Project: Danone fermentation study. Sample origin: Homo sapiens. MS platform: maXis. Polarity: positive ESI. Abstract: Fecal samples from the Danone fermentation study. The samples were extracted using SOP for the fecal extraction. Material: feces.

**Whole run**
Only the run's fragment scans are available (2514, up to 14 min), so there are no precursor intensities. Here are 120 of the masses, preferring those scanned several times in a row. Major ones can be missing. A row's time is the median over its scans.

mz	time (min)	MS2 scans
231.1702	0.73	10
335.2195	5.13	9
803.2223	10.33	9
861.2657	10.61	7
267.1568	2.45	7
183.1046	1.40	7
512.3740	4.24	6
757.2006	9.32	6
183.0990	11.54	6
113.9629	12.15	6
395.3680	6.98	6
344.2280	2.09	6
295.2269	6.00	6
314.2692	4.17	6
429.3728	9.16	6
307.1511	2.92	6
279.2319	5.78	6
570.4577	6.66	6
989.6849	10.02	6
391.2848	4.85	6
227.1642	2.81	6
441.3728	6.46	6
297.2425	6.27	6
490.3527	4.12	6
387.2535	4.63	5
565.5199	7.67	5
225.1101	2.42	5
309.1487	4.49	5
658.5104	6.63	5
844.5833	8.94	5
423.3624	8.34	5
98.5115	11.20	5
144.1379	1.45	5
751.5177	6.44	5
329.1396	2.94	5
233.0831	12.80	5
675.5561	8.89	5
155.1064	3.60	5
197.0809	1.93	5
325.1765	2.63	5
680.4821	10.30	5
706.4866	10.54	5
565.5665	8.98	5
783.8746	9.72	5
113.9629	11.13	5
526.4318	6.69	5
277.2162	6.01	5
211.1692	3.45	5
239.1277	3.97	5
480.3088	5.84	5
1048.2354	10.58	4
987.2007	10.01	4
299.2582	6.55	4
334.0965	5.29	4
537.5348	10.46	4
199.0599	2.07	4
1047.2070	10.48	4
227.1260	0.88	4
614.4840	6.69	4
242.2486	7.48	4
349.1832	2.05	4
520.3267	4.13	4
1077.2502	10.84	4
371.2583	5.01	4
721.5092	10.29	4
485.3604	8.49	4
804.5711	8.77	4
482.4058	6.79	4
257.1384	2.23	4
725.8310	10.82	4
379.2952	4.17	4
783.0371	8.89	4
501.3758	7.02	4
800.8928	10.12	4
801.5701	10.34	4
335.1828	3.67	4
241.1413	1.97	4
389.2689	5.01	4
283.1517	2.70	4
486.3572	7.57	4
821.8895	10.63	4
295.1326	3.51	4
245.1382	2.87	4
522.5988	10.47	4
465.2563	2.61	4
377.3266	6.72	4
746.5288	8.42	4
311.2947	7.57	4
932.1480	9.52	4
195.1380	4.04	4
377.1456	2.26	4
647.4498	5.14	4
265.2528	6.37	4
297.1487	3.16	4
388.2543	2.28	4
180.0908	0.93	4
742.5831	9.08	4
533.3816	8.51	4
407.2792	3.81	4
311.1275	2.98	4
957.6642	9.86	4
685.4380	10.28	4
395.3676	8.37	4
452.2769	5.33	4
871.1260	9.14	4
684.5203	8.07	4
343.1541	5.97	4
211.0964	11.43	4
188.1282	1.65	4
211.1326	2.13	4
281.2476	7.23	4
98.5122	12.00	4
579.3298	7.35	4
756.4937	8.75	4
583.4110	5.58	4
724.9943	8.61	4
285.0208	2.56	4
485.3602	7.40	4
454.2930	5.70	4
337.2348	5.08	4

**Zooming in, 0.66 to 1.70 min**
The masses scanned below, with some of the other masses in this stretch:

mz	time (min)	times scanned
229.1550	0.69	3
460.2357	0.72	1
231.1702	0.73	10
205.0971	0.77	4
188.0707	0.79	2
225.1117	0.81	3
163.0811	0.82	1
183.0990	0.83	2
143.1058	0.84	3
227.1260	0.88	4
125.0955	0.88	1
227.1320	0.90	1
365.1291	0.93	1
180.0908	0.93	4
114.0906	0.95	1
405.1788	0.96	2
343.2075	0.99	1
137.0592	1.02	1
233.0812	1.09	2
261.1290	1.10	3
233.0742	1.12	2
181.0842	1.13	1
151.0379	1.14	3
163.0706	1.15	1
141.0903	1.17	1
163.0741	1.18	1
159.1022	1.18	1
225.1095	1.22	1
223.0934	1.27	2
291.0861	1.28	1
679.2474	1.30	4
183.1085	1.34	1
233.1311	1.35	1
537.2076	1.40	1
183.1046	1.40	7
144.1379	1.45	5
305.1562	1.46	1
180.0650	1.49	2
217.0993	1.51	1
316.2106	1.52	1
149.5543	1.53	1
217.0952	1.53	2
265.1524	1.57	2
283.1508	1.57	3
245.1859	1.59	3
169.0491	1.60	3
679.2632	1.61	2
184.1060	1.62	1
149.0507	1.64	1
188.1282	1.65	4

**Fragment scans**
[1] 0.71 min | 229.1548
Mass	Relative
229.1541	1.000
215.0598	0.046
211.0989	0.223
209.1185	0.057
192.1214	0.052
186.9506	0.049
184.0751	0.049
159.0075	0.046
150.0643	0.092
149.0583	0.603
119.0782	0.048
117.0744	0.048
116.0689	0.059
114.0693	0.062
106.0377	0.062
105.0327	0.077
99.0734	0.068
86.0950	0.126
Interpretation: Ion formula C11H21N2O3+; adduct and structure open. This scan alone may not settle the call.

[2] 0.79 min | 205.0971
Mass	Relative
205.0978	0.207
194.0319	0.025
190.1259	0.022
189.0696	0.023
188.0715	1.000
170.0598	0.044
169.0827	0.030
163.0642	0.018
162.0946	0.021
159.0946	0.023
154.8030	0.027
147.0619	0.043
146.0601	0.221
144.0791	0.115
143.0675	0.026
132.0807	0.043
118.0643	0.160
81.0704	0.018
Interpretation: Ion formula C11H13N2O2+; adduct and structure open. This scan alone may not settle the call.

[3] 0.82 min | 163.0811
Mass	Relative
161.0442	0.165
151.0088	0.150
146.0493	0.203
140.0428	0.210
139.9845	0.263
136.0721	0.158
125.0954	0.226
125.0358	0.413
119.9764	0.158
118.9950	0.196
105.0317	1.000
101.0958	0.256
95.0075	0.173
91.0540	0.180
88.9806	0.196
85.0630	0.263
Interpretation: Unassigned.

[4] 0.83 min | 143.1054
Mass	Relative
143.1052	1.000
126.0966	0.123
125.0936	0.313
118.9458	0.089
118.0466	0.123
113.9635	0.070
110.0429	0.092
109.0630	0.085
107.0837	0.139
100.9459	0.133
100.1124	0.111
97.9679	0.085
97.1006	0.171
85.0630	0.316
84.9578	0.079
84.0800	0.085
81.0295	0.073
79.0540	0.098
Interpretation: Mass differences fit H2O to 125.0936, 2 H2O to 107.0837, CH2O2 to 97.1006. Fragments with one fitting formula: 97.1006 C7H13+, 84.0800 C5H10N+. Often a marker: 84.0800 (lysine or pipecolate immonium); isomers are possible.

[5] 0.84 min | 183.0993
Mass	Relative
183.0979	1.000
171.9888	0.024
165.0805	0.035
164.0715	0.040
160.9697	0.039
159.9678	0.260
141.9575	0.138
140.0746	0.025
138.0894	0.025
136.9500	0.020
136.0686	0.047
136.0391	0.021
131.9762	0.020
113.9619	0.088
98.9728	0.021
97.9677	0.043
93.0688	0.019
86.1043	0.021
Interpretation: Likely inorganic or metal-containing ion. This scan alone may not settle the call.

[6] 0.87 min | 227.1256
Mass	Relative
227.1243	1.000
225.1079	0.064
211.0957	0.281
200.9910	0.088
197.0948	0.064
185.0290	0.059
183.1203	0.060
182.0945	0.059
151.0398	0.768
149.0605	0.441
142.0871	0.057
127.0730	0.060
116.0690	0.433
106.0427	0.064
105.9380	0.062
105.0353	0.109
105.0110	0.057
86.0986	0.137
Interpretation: Not annotated.

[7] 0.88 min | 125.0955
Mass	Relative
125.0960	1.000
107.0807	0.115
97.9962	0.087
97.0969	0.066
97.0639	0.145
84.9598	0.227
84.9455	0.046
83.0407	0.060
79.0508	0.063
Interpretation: Tentative composition C8H13O+. This scan alone may not settle the call.

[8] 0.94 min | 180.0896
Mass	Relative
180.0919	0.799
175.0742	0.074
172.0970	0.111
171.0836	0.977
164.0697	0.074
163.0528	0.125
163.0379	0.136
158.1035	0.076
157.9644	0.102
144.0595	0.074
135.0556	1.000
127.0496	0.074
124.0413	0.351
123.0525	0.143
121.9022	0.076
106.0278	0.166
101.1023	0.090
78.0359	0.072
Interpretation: Fragments with one fitting formula: 127.0496 C5H7N2O2+.

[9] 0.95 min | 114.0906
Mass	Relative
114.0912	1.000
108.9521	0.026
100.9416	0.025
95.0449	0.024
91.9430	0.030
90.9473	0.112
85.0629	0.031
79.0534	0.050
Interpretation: Likely inorganic or metal-containing ion. This scan alone may not settle the call.

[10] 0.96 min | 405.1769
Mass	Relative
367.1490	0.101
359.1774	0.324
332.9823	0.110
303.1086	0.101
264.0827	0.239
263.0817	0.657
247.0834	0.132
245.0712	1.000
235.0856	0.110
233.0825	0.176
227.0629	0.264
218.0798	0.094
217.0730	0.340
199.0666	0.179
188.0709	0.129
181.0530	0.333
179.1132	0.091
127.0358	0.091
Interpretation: Tentative composition C22H26N2NaO4+. This scan alone may not settle the call.

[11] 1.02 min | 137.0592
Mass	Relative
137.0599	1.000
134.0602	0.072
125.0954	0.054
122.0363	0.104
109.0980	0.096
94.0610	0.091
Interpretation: Tentative composition C8H9O2+. Possibly formed in the source.

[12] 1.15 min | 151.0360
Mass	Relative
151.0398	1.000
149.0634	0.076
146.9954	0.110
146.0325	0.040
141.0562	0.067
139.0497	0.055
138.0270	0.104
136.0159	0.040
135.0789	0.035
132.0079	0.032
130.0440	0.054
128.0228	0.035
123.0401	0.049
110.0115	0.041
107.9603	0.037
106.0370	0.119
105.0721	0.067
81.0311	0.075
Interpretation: Mass differences fit CO to 123.0401.

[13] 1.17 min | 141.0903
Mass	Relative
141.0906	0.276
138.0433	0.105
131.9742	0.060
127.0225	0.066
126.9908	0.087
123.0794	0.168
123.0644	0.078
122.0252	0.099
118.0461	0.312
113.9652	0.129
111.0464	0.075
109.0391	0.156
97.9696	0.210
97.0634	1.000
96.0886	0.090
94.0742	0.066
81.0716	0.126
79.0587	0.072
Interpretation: Mass differences fit H2O to 123.0794.

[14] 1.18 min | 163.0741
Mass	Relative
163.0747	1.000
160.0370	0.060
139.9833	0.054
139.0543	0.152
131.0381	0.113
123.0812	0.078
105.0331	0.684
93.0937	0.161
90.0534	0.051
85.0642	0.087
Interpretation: Fragments with one fitting formula: 85.0642 C5H9O+.

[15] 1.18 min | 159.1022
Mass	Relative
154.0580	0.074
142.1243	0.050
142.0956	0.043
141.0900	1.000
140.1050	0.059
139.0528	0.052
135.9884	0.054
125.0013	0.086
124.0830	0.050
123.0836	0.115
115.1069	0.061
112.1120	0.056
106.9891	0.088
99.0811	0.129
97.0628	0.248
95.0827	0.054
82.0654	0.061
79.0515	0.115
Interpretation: Tentative composition C8H15O3+. This scan alone may not settle the call.
Peaks:
141.0900 = C8H13O2+ (H2O lost)
99.0811 = C6H11O+ (C2H4O2 lost)

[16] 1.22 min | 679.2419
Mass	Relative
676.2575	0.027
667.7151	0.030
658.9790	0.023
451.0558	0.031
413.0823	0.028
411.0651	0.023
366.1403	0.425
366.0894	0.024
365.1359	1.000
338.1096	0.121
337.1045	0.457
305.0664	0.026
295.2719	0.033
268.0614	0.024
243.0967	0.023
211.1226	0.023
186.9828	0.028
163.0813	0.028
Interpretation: Tentative composition C35H35N8O5S+. This scan alone may not settle the call.
Possible structures for C35H34N8O5S [M+H]+ (probability):
[C-]#[N+]C(=Cc1cc2c(s1)-c1ccc(N(C)CCOC(=O)NCc3ccc(COc4nc(N)nc5nc[nH]c45)cc3)cc1C2(C)C)C(=O)OC (9%)
COC(=O)C(C#N)=Cc1cc2c(s1)-c1ccc(N(C)CCOC(=O)NCc3ccc(COc4nc(N)nc5nc[nH]c45)cc3)cc1C2(C)C (4%)
other (87%)
Peaks:
365.1359 = C22H21O5+

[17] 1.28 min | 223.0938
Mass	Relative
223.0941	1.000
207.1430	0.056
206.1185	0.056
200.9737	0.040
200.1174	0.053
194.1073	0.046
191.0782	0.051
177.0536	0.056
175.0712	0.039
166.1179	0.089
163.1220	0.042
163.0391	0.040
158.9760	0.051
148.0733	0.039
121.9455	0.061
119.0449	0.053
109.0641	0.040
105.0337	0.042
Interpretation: Tentative composition C10H16NaO4+. This scan alone may not settle the call.

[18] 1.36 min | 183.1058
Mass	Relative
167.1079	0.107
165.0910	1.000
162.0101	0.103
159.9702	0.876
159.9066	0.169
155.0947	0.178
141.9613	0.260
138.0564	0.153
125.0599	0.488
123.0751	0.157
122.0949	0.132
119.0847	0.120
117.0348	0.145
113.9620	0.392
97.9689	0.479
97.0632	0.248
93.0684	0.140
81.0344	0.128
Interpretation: Likely inorganic or metal-containing ion. This scan alone may not settle the call.

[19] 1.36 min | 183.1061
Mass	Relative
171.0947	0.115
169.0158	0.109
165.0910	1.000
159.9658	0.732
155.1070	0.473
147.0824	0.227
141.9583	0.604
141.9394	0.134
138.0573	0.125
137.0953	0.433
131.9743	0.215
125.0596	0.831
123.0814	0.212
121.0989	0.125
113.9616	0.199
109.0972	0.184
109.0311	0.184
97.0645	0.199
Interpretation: Likely inorganic or metal-containing ion. This scan alone may not settle the call.

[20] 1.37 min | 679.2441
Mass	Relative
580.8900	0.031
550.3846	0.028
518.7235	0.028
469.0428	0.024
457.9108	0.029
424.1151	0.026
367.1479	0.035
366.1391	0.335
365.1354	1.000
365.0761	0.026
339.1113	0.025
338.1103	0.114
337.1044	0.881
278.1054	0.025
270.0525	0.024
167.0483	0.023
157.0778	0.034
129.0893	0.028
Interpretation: C35H35N8O5S+; most likely C35H34N8O5S as [M+H]+. No structure assigned. This scan alone may not settle the call.
Possible structures for C35H34N8O5S [M+H]+ (probability):
[C-]#[N+]C(=Cc1cc2c(s1)-c1ccc(N(C)CCOC(=O)NCc3ccc(COc4nc(N)nc5nc[nH]c45)cc3)cc1C2(C)C)C(=O)OC (22%)
COC(=O)C(C#N)=Cc1cc2c(s1)-c1ccc(N(C)CCOC(=O)NCc3ccc(COc4nc(N)nc5nc[nH]c45)cc3)cc1C2(C)C (8%)
other (70%)

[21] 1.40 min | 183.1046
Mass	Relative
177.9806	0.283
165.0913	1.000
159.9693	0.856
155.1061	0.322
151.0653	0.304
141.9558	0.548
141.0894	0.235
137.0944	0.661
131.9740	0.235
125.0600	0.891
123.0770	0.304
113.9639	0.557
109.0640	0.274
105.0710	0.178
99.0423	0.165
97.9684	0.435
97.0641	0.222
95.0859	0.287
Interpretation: Unknown.

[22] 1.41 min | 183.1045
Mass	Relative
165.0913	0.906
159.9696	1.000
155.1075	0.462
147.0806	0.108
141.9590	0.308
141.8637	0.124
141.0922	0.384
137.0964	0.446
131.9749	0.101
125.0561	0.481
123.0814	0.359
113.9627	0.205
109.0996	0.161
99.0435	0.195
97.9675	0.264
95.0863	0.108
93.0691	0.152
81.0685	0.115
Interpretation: Mass differences fit C2H2O to 141.0922.

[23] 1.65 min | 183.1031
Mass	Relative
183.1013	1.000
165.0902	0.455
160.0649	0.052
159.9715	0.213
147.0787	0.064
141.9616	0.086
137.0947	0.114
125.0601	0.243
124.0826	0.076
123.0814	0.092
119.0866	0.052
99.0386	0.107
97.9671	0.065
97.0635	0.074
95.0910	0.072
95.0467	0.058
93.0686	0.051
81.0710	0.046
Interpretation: Mass differences fit C2H4O2 to 123.0814, CH2O2 + H2O to 119.0866.

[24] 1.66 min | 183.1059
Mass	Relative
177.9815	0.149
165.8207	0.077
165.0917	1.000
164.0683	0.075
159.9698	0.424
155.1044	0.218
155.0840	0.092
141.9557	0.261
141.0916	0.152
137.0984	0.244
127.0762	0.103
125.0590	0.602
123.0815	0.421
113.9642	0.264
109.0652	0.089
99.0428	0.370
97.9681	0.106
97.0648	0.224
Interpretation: Likely inorganic or metal-containing ion. This scan alone may not settle the call.

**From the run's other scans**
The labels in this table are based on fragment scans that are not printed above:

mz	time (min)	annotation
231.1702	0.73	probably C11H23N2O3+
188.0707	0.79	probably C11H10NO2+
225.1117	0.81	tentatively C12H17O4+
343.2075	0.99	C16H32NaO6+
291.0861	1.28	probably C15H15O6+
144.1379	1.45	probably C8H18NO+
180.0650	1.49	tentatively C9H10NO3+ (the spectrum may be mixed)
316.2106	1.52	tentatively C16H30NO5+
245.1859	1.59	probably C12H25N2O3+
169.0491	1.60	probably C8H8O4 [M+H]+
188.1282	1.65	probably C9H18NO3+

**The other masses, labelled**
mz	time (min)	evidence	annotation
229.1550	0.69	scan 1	probably C11H21N2O3+
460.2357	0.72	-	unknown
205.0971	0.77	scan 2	probably C11H13N2O2+
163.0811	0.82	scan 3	unknown
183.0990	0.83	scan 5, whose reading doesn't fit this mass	unknown
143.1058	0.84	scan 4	unknown
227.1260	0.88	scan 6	unknown
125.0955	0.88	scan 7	tentatively C8H13O+
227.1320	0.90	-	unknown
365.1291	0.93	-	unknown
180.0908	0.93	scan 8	unknown
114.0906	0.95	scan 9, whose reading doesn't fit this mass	unknown
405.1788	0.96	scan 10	tentatively C22H26N2NaO4+
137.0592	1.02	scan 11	tentatively C8H9O2+
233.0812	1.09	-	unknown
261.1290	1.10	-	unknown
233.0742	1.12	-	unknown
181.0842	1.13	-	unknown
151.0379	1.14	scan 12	unknown
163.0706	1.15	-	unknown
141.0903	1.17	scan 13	unknown
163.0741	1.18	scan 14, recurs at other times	unknown (perhaps background, or a peak's tail)
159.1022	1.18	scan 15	tentatively C8H15O3+
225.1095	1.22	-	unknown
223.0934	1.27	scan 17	tentatively C10H16NaO4+
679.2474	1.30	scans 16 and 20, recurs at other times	probably C35H34N8O5S [M+H]+ (perhaps background, or a peak's tail)
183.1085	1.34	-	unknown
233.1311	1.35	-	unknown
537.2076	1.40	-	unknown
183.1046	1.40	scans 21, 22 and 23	unknown
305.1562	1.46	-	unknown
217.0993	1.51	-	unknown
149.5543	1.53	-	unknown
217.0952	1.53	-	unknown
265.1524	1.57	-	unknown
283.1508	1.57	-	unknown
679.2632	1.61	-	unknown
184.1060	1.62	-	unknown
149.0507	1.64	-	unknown